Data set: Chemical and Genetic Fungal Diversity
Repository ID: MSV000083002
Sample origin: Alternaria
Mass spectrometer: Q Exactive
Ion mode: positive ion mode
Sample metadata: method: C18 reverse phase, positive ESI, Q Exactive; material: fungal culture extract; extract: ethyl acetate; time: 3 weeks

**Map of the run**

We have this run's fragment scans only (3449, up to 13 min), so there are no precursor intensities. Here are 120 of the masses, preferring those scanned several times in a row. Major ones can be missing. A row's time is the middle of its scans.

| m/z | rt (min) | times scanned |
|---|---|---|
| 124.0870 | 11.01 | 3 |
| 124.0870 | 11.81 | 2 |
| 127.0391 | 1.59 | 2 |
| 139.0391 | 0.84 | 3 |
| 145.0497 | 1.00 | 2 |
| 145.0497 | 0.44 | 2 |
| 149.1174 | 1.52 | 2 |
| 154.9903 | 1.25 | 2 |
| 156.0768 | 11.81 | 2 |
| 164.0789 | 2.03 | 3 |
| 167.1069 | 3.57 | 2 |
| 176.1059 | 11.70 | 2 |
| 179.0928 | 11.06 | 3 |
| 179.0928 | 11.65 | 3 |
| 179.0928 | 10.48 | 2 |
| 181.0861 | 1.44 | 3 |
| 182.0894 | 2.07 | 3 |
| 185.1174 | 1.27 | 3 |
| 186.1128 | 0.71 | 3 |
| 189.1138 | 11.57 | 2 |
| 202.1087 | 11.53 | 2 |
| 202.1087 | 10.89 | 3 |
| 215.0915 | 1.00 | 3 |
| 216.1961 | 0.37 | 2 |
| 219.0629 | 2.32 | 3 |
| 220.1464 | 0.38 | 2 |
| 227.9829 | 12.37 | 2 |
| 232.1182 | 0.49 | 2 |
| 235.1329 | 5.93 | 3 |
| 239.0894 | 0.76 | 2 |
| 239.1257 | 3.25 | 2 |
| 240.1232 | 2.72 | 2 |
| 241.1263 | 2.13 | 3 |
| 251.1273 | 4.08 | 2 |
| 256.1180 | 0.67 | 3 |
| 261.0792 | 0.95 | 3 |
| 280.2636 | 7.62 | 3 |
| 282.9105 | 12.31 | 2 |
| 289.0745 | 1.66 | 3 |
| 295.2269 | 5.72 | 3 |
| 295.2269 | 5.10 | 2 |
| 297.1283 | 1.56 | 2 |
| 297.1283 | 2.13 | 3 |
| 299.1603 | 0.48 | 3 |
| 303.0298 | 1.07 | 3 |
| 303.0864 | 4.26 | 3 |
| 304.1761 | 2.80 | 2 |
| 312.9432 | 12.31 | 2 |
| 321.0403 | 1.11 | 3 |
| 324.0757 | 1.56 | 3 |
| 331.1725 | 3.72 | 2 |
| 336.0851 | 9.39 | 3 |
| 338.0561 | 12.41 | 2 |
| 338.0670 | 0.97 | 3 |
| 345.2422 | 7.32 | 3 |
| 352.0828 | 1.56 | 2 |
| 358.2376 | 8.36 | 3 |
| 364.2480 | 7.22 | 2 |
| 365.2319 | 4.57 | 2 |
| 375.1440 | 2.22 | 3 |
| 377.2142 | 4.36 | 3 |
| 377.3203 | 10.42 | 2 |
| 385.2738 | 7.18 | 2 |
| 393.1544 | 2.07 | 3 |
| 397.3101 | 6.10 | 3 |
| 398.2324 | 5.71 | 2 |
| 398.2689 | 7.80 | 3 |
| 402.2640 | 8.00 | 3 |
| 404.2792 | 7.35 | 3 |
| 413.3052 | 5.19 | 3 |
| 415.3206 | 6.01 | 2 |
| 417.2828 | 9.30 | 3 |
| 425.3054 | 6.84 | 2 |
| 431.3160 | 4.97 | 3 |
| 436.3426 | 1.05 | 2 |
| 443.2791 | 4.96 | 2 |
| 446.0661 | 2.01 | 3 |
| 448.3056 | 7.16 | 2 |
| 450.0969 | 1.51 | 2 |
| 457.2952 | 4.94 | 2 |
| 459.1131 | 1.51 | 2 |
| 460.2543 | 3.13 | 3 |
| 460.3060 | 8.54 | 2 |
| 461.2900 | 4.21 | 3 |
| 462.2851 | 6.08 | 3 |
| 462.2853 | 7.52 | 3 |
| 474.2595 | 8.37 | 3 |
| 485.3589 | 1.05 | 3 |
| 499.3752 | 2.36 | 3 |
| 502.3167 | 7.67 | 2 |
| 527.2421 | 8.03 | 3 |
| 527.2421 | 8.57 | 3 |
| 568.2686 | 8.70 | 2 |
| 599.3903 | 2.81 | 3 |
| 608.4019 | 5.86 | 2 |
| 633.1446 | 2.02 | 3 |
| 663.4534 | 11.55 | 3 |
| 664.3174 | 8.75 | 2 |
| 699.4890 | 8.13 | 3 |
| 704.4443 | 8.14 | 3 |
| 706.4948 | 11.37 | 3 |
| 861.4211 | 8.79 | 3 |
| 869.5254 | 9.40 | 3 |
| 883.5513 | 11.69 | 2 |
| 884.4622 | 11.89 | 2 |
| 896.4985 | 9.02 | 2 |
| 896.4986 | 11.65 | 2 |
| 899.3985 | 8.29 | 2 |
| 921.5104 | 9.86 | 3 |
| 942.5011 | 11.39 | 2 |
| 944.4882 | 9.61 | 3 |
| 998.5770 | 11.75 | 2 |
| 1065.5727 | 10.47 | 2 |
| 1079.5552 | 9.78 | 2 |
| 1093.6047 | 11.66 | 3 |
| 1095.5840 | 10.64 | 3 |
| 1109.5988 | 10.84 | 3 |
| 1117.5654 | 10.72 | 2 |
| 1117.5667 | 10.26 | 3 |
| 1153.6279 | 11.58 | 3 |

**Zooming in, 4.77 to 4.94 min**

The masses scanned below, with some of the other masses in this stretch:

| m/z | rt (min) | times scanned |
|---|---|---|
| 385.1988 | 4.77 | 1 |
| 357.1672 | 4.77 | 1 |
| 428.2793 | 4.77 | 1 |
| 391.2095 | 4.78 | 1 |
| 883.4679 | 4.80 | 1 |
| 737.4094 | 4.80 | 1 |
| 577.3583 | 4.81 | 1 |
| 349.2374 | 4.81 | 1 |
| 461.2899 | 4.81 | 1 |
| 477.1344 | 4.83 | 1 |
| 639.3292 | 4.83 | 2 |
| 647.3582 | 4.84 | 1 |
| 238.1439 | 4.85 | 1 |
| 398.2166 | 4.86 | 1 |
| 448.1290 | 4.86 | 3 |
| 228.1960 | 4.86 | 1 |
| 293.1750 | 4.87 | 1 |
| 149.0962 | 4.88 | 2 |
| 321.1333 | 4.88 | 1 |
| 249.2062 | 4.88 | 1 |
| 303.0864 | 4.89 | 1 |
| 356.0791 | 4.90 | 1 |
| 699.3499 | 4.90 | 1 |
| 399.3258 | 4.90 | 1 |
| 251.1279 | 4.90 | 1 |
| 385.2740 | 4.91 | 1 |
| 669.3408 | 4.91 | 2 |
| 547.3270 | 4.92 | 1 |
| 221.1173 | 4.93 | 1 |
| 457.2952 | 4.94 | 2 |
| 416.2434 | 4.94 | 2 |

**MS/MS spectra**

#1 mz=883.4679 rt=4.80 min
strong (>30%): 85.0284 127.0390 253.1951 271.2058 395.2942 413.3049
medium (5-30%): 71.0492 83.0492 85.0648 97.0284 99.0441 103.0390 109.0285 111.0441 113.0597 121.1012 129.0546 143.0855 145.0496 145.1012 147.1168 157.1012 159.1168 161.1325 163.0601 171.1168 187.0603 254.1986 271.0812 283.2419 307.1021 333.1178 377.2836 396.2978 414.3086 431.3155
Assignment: Ion formula probably C45H71O17+. Estimated probability 0.60.
Peaks: m/z 431.3155 C27H43O4+; m/z 413.3049 C27H41O3+; m/z 395.2942 C27H39O2+; m/z 377.2836 C27H37O+; m/z 333.1178 C14H21O9+; m/z 307.1021 C12H19O9+; m/z 283.2419 C21H31+; m/z 271.2058 C19H27O+; m/z 271.0812 C12H15O7+; m/z 253.1951 C19H25+; m/z 187.0603 C8H11O5+; m/z 171.1168 C13H15+; m/z 163.0601 C6H11O5+; m/z 161.1325 C12H17+; m/z 159.1168 C12H15+; m/z 157.1012 C12H13+; m/z 147.1168 C11H15+; m/z 145.1012 C11H13+; m/z 145.0496 C6H9O4+; m/z 143.0855 C11H11+; m/z 129.0546 C6H9O3+; m/z 127.0390 C6H7O3+; m/z 121.1012 C9H13+; m/z 113.0597 C6H9O2+; m/z 111.0441 C6H7O2+; m/z 109.0285 C6H5O2+; m/z 103.0390 C4H7O3+; m/z 99.0441 C5H7O2+; m/z 97.0284 C5H5O2+; m/z 85.0648 C5H9O+; m/z 85.0284 C4H5O2+; m/z 83.0492 C5H7O+; m/z 71.0492 C4H7O+

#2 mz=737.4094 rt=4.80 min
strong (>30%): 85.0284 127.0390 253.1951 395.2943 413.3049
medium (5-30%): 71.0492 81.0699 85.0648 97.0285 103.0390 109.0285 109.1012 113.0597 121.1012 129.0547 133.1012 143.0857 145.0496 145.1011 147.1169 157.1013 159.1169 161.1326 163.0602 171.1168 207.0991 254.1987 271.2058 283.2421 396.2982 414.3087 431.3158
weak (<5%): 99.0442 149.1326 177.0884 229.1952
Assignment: Composition C39H61O13+; not identified further. Estimated probability 0.98. Class: Steroids and steroid derivatives.
Peaks: m/z 431.3158 C27H43O4+; m/z 413.3049 C27H41O3+; m/z 395.2943 C27H39O2+; m/z 283.2421 C21H31+; m/z 271.2058 C19H27O+; m/z 253.1951 C19H25+; m/z 229.1952 C17H25+; m/z 171.1168 C13H15+; m/z 163.0602 C6H11O5+; m/z 161.1326 C12H17+; m/z 159.1169 C12H15+; m/z 157.1013 C12H13+; m/z 149.1326 C11H17+; m/z 147.1169 C11H15+; m/z 145.1011 C11H13+; m/z 145.0496 C6H9O4+; m/z 143.0857 C11H11+; m/z 133.1012 C10H13+; m/z 129.0547 C6H9O3+; m/z 127.0390 C6H7O3+; m/z 121.1012 C9H13+; m/z 113.0597 C6H9O2+; m/z 109.1012 C8H13+; m/z 109.0285 C6H5O2+; m/z 103.0390 C4H7O3+; m/z 99.0442 C5H7O2+; m/z 97.0285 C5H5O2+; m/z 85.0648 C5H9O+; m/z 85.0284 C4H5O2+; m/z 81.0699 C6H9+; m/z 71.0492 C4H7O+

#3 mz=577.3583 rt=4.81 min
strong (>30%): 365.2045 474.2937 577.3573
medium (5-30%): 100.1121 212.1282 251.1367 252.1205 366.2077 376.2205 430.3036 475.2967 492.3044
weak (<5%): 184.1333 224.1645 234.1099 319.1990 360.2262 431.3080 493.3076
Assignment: Ion C28H50N4NaO7+, likely [M+Na]+ of C28H50N4O7; structure open. Estimated probability 0.94.
Peaks: m/z 577.3573 C28H50N4NaO7+ (precursor); m/z 492.3044 C24H43N3NaO6+ (C4H7NO lost); m/z 474.2937 C24H41N3NaO5+ (C4H9NO2 lost); m/z 430.3036 C23H41N3NaO3+ (C5H9NO4 lost); m/z 376.2205 C18H31N3NaO4+; m/z 319.1990 C16H28N2NaO3+; m/z 252.1205 C11H19NNaO4+; m/z 251.1367 C11H20N2NaO3+; m/z 212.1282 C11H18NO3+; m/z 100.1121 C6H14N+

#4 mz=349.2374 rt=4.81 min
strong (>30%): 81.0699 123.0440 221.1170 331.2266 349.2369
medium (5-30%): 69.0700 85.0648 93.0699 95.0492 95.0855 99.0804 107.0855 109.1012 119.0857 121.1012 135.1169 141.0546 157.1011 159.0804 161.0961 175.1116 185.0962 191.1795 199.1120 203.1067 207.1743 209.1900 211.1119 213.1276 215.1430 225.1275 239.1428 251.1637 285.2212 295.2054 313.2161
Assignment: Composition C21H33O4+; not identified further. Estimated probability 1.00. Class: Prenol lipids.
Peaks: m/z 349.2369 C21H33O4+ (precursor); m/z 331.2266 C21H31O3+ (H2O lost); m/z 313.2161 C21H29O2+ (2 H2O lost); m/z 295.2054 C21H27O+ (3 H2O lost); m/z 285.2212 C20H29O+ (CH2O2 + H2O lost); m/z 251.1637 C15H23O3+ (C6H10O lost); m/z 221.1170 C13H17O3+ (C8H16O lost); m/z 215.1430 C15H19O+ (C6H14O3 lost); m/z 209.1900 C14H25O+ (C7H8O3 lost); m/z 207.1743 C14H23O+ (C7H10O3 lost); m/z 203.1067 C13H15O2+ (C8H18O2 lost); m/z 191.1795 C14H23+ (C7H10O4 lost); m/z 185.0962 C13H13O+; m/z 175.1116 C12H15O+ (C9H18O3 lost); m/z 161.0961 C11H13O+ (C10H20O3 lost); m/z 159.0804 C11H11O+ (C10H22O3 lost); m/z 157.1011 C12H13+ (C9H20O4 lost); m/z 141.0546 C7H9O3+; m/z 135.1169 C10H15+; m/z 123.0440 C7H7O2+; m/z 121.1012 C9H13+; m/z 119.0857 C9H11+; m/z 109.1012 C8H13+; m/z 107.0855 C8H11+; m/z 99.0804 C6H11O+; m/z 95.0855 C7H11+; m/z 95.0492 C6H7O+; m/z 93.0699 C7H9+; m/z 85.0648 C5H9O+; m/z 81.0699 C6H9+; m/z 69.0700 C5H9+

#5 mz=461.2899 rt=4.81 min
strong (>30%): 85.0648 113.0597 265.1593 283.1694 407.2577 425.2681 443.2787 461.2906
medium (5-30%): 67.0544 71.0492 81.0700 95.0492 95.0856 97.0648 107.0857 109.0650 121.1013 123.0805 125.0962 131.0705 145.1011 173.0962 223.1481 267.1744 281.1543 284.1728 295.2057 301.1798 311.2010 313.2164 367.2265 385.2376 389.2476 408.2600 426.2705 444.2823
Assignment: Composition C27H41O6+; not identified further. Estimated probability 1.00.
Peaks: m/z 461.2906 C27H41O6+ (precursor); m/z 443.2787 C27H39O5+ (H2O lost); m/z 425.2681 C27H37O4+ (2 H2O lost); m/z 407.2577 C27H35O3+ (3 H2O lost); m/z 389.2476 C27H33O2+; m/z 385.2376 C24H33O4+ (C3H8O2 lost); m/z 367.2265 C24H31O3+; m/z 313.2164 C21H29O2+ (C6H12O4 lost); m/z 311.2010 C21H27O2+ (C6H14O4 lost); m/z 301.1798 C19H25O3+ (C8H16O3 lost); m/z 295.2057 C21H27O+ (C6H14O5 lost); m/z 283.1694 C19H23O2+ (C8H18O4 lost); m/z 267.1744 C19H23O+ (C8H18O5 lost); m/z 223.1481 C17H19+; m/z 173.0962 C12H13O+; m/z 145.1011 C11H13+; m/z 131.0705 C6H11O3+; m/z 125.0962 C8H13O+; m/z 123.0805 C8H11O+; m/z 121.1013 C9H13+; m/z 113.0597 C6H9O2+; m/z 109.0650 C7H9O+; m/z 107.0857 C8H11+; m/z 97.0648 C6H9O+; m/z 95.0856 C7H11+; m/z 95.0492 C6H7O+; m/z 85.0648 C5H9O+; m/z 81.0700 C6H9+; m/z 71.0492 C4H7O+; m/z 67.0544 C5H7+

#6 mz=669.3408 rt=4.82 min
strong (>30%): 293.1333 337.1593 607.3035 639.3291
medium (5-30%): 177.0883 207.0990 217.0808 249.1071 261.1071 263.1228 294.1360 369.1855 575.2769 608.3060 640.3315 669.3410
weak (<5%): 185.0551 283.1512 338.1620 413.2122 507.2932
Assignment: Ion formula probably C24H46N12NaO9+. Estimated probability 0.68.
Peaks: m/z 669.3410 C24H46N12NaO9+ (precursor); m/z 639.3291 C23H44N12NaO8+ (CH2O lost); m/z 607.3035 C22H40N12NaO7+ (C2H6O2 lost); m/z 263.1228 C9H16N6NaO2+; m/z 261.1071 C9H14N6NaO2+; m/z 249.1071 C8H14N6NaO2+; m/z 217.0808 C7H10N6NaO+
Structure candidates for C24H46N12O9 [M+Na]+, most likely first: 0.18 COCN(COC)c1nc(NCOCNc2nc(N(COC)COC)nc(N(COC)COC)n2)nc(N(COC)COC)n1; 0.82 other

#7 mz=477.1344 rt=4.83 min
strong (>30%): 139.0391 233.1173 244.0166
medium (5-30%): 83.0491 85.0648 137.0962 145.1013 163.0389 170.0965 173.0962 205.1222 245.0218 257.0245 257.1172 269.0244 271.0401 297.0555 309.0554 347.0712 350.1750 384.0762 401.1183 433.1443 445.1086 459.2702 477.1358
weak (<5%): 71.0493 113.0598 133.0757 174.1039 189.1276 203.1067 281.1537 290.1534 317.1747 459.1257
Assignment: Reads as calcium adduct ion (CaC18H31NO9S+). Estimated probability 0.53.

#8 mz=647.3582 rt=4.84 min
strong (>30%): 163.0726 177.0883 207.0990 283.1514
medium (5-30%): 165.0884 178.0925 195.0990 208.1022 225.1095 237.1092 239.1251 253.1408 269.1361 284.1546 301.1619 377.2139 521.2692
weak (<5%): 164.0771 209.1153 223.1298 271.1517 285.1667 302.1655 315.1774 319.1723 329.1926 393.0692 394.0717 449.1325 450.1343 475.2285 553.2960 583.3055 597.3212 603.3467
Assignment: Ion formula probably C24H47N12O9+. Estimated probability 0.54.
Peaks: m/z 583.3055 C22H39N12O7+; m/z 521.2692 C19H37N8O9+ (C5H10N4 lost); m/z 377.2139 C14H29N6O6+; m/z 301.1619 C11H21N6O4+; m/z 283.1514 C11H19N6O3+; m/z 269.1361 C10H17N6O3+; m/z 253.1408 C10H17N6O2+; m/z 239.1251 C9H15N6O2+; m/z 225.1095 C8H13N6O2+; m/z 207.0990 C8H11N6O+; m/z 195.0990 C7H11N6O+; m/z 177.0883 C7H9N6+; m/z 165.0884 C6H9N6+; m/z 163.0726 C6H7N6+
Structure candidates for C24H46N12O9 [M+H]+, most likely first: 0.33 COCN(COC)c1nc(NCOCNc2nc(N(COC)COC)nc(N(COC)COC)n2)nc(N(COC)COC)n1; 0.67 other

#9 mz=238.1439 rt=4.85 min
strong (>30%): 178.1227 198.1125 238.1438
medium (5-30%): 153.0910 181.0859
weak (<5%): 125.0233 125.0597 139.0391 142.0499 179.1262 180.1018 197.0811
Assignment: Composition C13H20NO3+; not identified further. Estimated probability 1.00.
Peaks: m/z 238.1438 C13H20NO3+ (precursor); m/z 198.1125 C10H16NO3+ (C3H4 lost); m/z 181.0859 C10H13O3+ (C3H7N lost); m/z 178.1227 C11H16NO+ (C2H4O2 lost); m/z 153.0910 C9H13O2+ (C4H7NO lost)

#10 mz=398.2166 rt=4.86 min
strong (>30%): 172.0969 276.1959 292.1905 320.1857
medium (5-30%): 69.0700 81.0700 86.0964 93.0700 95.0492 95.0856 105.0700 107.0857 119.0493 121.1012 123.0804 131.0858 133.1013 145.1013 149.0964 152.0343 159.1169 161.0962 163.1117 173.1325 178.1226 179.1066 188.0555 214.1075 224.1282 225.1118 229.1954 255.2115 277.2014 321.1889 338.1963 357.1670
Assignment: Ion formula probably C20H32NO7+. Estimated probability 0.78.
Peaks: m/z 338.1963 C18H28NO5+ (C2H4O2 lost); m/z 320.1857 C18H26NO4+ (C2H6O3 lost); m/z 292.1905 C17H26NO3+ (C3H6O4 lost); m/z 276.1959 C17H26NO2+ (C3H6O5 lost); m/z 255.2115 C19H27+ (CH5NO7 lost); m/z 229.1954 C17H25+ (C3H7NO7 lost); m/z 225.1118 C12H17O4+ (C8H15NO3 lost); m/z 224.1282 C12H18NO3+ (C8H14O4 lost); m/z 214.1075 C10H16NO4+ (C10H16O3 lost); m/z 188.0555 C7H10NO5+; m/z 179.1066 C11H15O2+; m/z 178.1226 C11H16NO+; m/z 173.1325 C13H17+; m/z 172.0969 C8H14NO3+; m/z 163.1117 C11H15O+; m/z 161.0962 C11H13O+; m/z 159.1169 C12H15+; m/z 152.0343 C7H6NO3+; m/z 149.0964 C10H13O+; m/z 145.1013 C11H13+; m/z 133.1013 C10H13+; m/z 131.0858 C10H11+; m/z 123.0804 C8H11O+; m/z 121.1012 C9H13+; m/z 119.0493 C8H7O+; m/z 107.0857 C8H11+; m/z 105.0700 C8H9+; m/z 95.0856 C7H11+; m/z 95.0492 C6H7O+; m/z 93.0700 C7H9+; m/z 86.0964 C5H12N+; m/z 81.0700 C6H9+; m/z 69.0700 C5H9+

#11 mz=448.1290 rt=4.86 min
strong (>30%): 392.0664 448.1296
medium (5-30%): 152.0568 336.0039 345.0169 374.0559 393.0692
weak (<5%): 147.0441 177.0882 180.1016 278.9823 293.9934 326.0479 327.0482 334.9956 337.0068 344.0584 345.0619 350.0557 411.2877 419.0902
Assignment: Reads as metal adduct ion. Estimated probability 0.50.

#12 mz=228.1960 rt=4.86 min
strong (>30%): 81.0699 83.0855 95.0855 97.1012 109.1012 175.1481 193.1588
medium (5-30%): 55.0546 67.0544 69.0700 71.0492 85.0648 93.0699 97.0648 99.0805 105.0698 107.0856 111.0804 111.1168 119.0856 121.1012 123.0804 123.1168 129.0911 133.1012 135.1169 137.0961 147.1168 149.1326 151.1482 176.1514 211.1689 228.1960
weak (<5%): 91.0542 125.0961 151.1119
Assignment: Composition C13H26NO2+; not identified further. Estimated probability 1.00.
Peaks: m/z 228.1960 C13H26NO2+ (precursor); m/z 211.1689 C13H23O2+ (NH3 lost); m/z 193.1588 C13H21O+ (H2O + NH3 lost); m/z 175.1481 C13H19+ (2 H2O + NH3 lost); m/z 151.1482 C11H19+ (C2H7NO2 lost); m/z 151.1119 C10H15O+; m/z 149.1326 C11H17+; m/z 147.1168 C11H15+; m/z 135.1169 C10H15+; m/z 133.1012 C10H13+; m/z 129.0911 C7H13O2+ (C6H13N lost); m/z 125.0961 C8H13O+ (C5H13NO lost); m/z 123.1168 C9H15+ (C4H11NO2 lost); m/z 123.0804 C8H11O+; m/z 121.1012 C9H13+; m/z 119.0856 C9H11+; m/z 111.1168 C8H15+ (C5H11NO2 lost); m/z 111.0804 C7H11O+ (C6H15NO lost); m/z 109.1012 C8H13+ (C5H13NO2 lost); m/z 107.0856 C8H11+; m/z 105.0698 C8H9+; m/z 99.0805 C6H11O+ (C7H15NO lost); m/z 97.1012 C7H13+ (C6H13NO2 lost); m/z 97.0648 C6H9O+ (C7H17NO lost); m/z 95.0855 C7H11+ (C6H15NO2 lost); m/z 93.0699 C7H9+; m/z 91.0542 C7H7+; m/z 85.0648 C5H9O+ (C8H17NO lost); m/z 83.0855 C6H11+ (C7H15NO2 lost); m/z 81.0699 C6H9+ (C7H17NO2 lost); m/z 71.0492 C4H7O+ (C9H19NO lost); m/z 69.0700 C5H9+ (C8H17NO2 lost); m/z 67.0544 C5H7+ (C8H19NO2 lost); m/z 55.0546 C4H7+ (C9H19NO2 lost)

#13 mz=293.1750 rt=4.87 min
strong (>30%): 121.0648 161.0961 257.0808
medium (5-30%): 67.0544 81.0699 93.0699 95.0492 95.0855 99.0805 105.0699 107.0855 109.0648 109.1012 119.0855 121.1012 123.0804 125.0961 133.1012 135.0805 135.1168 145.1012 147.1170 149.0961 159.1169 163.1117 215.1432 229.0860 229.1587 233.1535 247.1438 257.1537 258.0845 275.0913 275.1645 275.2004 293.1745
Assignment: Composition C17H25O4+; not identified further. Estimated probability 0.99.
Peaks: m/z 293.1745 C17H25O4+ (precursor); m/z 275.1645 C17H23O3+ (H2O lost); m/z 257.1537 C17H21O2+ (2 H2O lost); m/z 233.1535 C15H21O2+ (C2H4O2 lost); m/z 229.1587 C16H21O+ (CH2O2 + H2O lost); m/z 215.1432 C15H19O+ (C2H6O3 lost); m/z 163.1117 C11H15O+ (C6H10O3 lost); m/z 161.0961 C11H13O+ (C6H12O3 lost); m/z 159.1169 C12H15+ (C5H10O4 lost); m/z 149.0961 C10H13O+ (C7H12O3 lost); m/z 147.1170 C11H15+ (C6H10O4 lost); m/z 145.1012 C11H13+ (C6H12O4 lost); m/z 135.1168 C10H15+ (C7H10O4 lost); m/z 135.0805 C9H11O+ (C8H14O3 lost); m/z 133.1012 C10H13+ (C7H12O4 lost); m/z 125.0961 C8H13O+ (C9H12O3 lost); m/z 123.0804 C8H11O+ (C9H14O3 lost); m/z 121.1012 C9H13+ (C8H12O4 lost); m/z 121.0648 C8H9O+ (C9H16O3 lost); m/z 119.0855 C9H11+ (C8H14O4 lost); m/z 109.1012 C8H13+ (C9H12O4 lost); m/z 109.0648 C7H9O+ (C10H16O3 lost); m/z 107.0855 C8H11+ (C9H14O4 lost); m/z 105.0699 C8H9+ (C9H16O4 lost); m/z 99.0805 C6H11O+ (C11H14O3 lost); m/z 95.0855 C7H11+ (C10H14O4 lost); m/z 95.0492 C6H7O+ (C11H18O3 lost); m/z 93.0699 C7H9+; m/z 81.0699 C6H9+; m/z 67.0544 C5H7+

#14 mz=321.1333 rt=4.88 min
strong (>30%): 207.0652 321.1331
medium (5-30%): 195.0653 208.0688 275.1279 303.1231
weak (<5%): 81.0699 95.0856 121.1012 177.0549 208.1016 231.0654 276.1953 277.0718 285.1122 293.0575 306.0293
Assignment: Formula C17H20O6, ion [M+H]+. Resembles mycophenolic acid (C(CC(=O)O)C(C)=CCc1c(O)c2c(c(C)c1OC)COC2=O) but not peak for peak; possibly an isomer.
Peaks: m/z 321.1331 C17H21O6+ (precursor); m/z 303.1231 C17H19O5+ (H2O lost); m/z 285.1122 C17H17O4+ (2 H2O lost); m/z 275.1279 C16H19O4+ (CH2O2 lost); m/z 207.0652 C11H11O4+ (C6H10O2 lost); m/z 195.0653 C10H11O4+ (C7H10O2 lost); m/z 177.0549 C10H9O3+ (C7H12O3 lost)

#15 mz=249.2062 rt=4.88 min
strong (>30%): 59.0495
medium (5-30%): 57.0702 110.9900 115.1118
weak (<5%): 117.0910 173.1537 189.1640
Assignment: Ion C13H29O4+, likely [M+H]+ of C13H28O4; structure open. Estimated probability 0.96.
Peaks: m/z 173.1537 C10H21O2+ (C3H8O2 lost); m/z 115.1118 C7H15O+ (C6H14O3 lost); m/z 59.0495 C3H7O+ (C10H22O3 lost); m/z 57.0702 C4H9+ (C9H20O4 lost)
Structure candidates for C13H28O4 [M+H]+, most likely first: 0.11 Tri(propylene glycol) butyl ether, CCCCOCC(C)OCC(C)OCC(C)O; 0.04 2-[2-(2-butoxypropoxy)propoxy]propan-1-ol, CCCCOC(C)COC(C)COC(C)CO; 0.03 3-[3-(3-butoxypropoxy)propoxy]propan-1-ol, CCCCOCCCOCCCOCCCO; 0.82 other

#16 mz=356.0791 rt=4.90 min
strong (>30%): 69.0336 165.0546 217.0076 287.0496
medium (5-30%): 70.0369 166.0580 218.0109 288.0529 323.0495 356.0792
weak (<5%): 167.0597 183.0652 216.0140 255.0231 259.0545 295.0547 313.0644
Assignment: Reads as metal adduct ion. Estimated probability 0.51.

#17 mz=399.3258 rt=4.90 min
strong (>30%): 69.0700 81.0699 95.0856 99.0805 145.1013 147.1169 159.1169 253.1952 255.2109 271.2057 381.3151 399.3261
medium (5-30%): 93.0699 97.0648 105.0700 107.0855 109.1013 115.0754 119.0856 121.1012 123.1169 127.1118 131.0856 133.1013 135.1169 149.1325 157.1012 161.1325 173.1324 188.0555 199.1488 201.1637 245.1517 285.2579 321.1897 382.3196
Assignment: Composition C27H43O2+; not identified further. Estimated probability 0.99. Class: Steroids and steroid derivatives.
Peaks: m/z 399.3261 C27H43O2+ (precursor); m/z 381.3151 C27H41O+ (H2O lost); m/z 285.2579 C21H33+ (C6H10O2 lost); m/z 271.2057 C19H27O+ (C8H16O lost); m/z 255.2109 C19H27+ (C8H16O2 lost); m/z 253.1952 C19H25+ (C8H18O2 lost); m/z 201.1637 C15H21+ (C12H22O2 lost); m/z 199.1488 C15H19+; m/z 173.1324 C13H17+; m/z 161.1325 C12H17+; m/z 159.1169 C12H15+; m/z 157.1012 C12H13+; m/z 149.1325 C11H17+; m/z 147.1169 C11H15+; m/z 145.1013 C11H13+; m/z 135.1169 C10H15+; m/z 133.1013 C10H13+; m/z 131.0856 C10H11+; m/z 127.1118 C8H15O+; m/z 123.1169 C9H15+; m/z 121.1012 C9H13+; m/z 119.0856 C9H11+; m/z 115.0754 C6H11O2+; m/z 109.1013 C8H13+; m/z 107.0855 C8H11+; m/z 105.0700 C8H9+; m/z 99.0805 C6H11O+; m/z 97.0648 C6H9O+; m/z 95.0856 C7H11+; m/z 93.0699 C7H9+; m/z 81.0699 C6H9+; m/z 69.0700 C5H9+

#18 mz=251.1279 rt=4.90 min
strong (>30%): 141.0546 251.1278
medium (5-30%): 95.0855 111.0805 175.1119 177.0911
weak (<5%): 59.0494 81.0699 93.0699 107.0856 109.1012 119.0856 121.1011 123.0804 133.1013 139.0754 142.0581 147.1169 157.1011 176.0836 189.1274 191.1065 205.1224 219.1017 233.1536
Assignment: Ion C14H19O4+, likely [M+H]+ of C14H18O4; structure open. Estimated probability 0.89.
Peaks: m/z 251.1278 C14H19O4+ (precursor); m/z 219.1017 C13H15O3+ (CH4O lost); m/z 177.0911 C11H13O2+ (C3H6O2 lost); m/z 175.1119 C12H15O+ (C2H4O3 lost); m/z 141.0546 C7H9O3+ (C7H10O lost); m/z 111.0805 C7H11O+ (C7H8O3 lost); m/z 95.0855 C7H11+ (C7H8O4 lost)

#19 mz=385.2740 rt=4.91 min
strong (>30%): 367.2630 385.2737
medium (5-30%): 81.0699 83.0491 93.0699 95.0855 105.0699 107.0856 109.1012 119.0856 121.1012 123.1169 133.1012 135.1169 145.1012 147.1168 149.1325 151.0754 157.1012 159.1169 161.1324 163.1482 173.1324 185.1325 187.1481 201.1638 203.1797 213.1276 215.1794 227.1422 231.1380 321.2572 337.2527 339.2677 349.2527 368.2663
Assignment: Composition C25H37O3+; not identified further. Estimated probability 1.00.
Peaks: m/z 385.2737 C25H37O3+ (precursor); m/z 367.2630 C25H35O2+ (H2O lost); m/z 349.2527 C25H33O+ (2 H2O lost); m/z 339.2677 C24H35O+ (CH2O2 lost); m/z 337.2527 C24H33O+ (CH4O2 lost); m/z 321.2572 C24H33+ (CH2O2 + H2O lost); m/z 231.1380 C15H19O2+ (C10H18O lost); m/z 227.1422 C16H19O+ (C9H18O2 lost); m/z 215.1794 C16H23+ (C9H14O3 lost); m/z 213.1276 C15H17O+ (C10H20O2 lost); m/z 203.1797 C15H23+ (C10H14O3 lost); m/z 201.1638 C15H21+ (C10H16O3 lost); m/z 187.1481 C14H19+ (C11H18O3 lost); m/z 185.1325 C14H17+; m/z 173.1324 C13H17+; m/z 163.1482 C12H19+; m/z 161.1324 C12H17+; m/z 159.1169 C12H15+; m/z 157.1012 C12H13+; m/z 151.0754 C9H11O2+; m/z 149.1325 C11H17+; m/z 147.1168 C11H15+; m/z 145.1012 C11H13+; m/z 135.1169 C10H15+; m/z 133.1012 C10H13+; m/z 123.1169 C9H15+; m/z 121.1012 C9H13+; m/z 119.0856 C9H11+; m/z 109.1012 C8H13+; m/z 107.0856 C8H11+; m/z 105.0699 C8H9+; m/z 95.0855 C7H11+; m/z 93.0699 C7H9+; m/z 83.0491 C5H7O+; m/z 81.0699 C6H9+

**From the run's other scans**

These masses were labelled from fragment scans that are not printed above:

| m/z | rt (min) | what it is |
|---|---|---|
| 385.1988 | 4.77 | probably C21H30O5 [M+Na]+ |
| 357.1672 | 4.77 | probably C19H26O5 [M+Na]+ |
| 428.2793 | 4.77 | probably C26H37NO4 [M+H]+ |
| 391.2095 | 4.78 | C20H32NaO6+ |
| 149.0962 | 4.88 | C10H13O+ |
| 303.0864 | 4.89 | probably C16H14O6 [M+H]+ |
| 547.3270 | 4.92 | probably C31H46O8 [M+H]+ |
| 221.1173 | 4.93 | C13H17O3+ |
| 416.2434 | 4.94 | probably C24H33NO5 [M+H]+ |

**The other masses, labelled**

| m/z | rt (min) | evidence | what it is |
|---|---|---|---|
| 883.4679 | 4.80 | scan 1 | tentatively C45H71O17+ |
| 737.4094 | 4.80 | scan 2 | C39H61O13+ |
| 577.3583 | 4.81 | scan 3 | probably C28H50N4O7 [M+Na]+ |
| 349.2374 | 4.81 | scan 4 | C21H33O4+ |
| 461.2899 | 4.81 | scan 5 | C27H41O6+ |
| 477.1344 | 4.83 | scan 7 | probably a calcium adduct ion |
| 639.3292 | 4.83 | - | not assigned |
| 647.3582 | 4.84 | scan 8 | tentatively C24H47N12O9+ |
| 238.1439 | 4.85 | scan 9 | C13H20NO3+ |
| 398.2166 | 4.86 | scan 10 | tentatively C20H32NO7+ |
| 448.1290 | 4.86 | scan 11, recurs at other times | probably a metal adduct ion (perhaps background, or a peak's tail) |
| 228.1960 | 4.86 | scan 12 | C13H26NO2+ |
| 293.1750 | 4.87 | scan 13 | C17H25O4+ |
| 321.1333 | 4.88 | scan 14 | tentatively mycophenolic acid or an isomer, C17H20O6 [M+H]+ |
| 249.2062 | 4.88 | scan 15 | probably C13H28O4 [M+H]+ |
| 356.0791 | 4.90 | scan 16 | probably a metal adduct ion |
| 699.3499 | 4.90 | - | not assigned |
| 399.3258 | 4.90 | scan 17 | C27H43O2+ |
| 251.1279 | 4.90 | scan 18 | probably C14H18O4 [M+H]+ |
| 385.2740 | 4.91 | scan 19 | C25H37O3+ |
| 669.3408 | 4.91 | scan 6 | tentatively C24H46N12NaO9+ |
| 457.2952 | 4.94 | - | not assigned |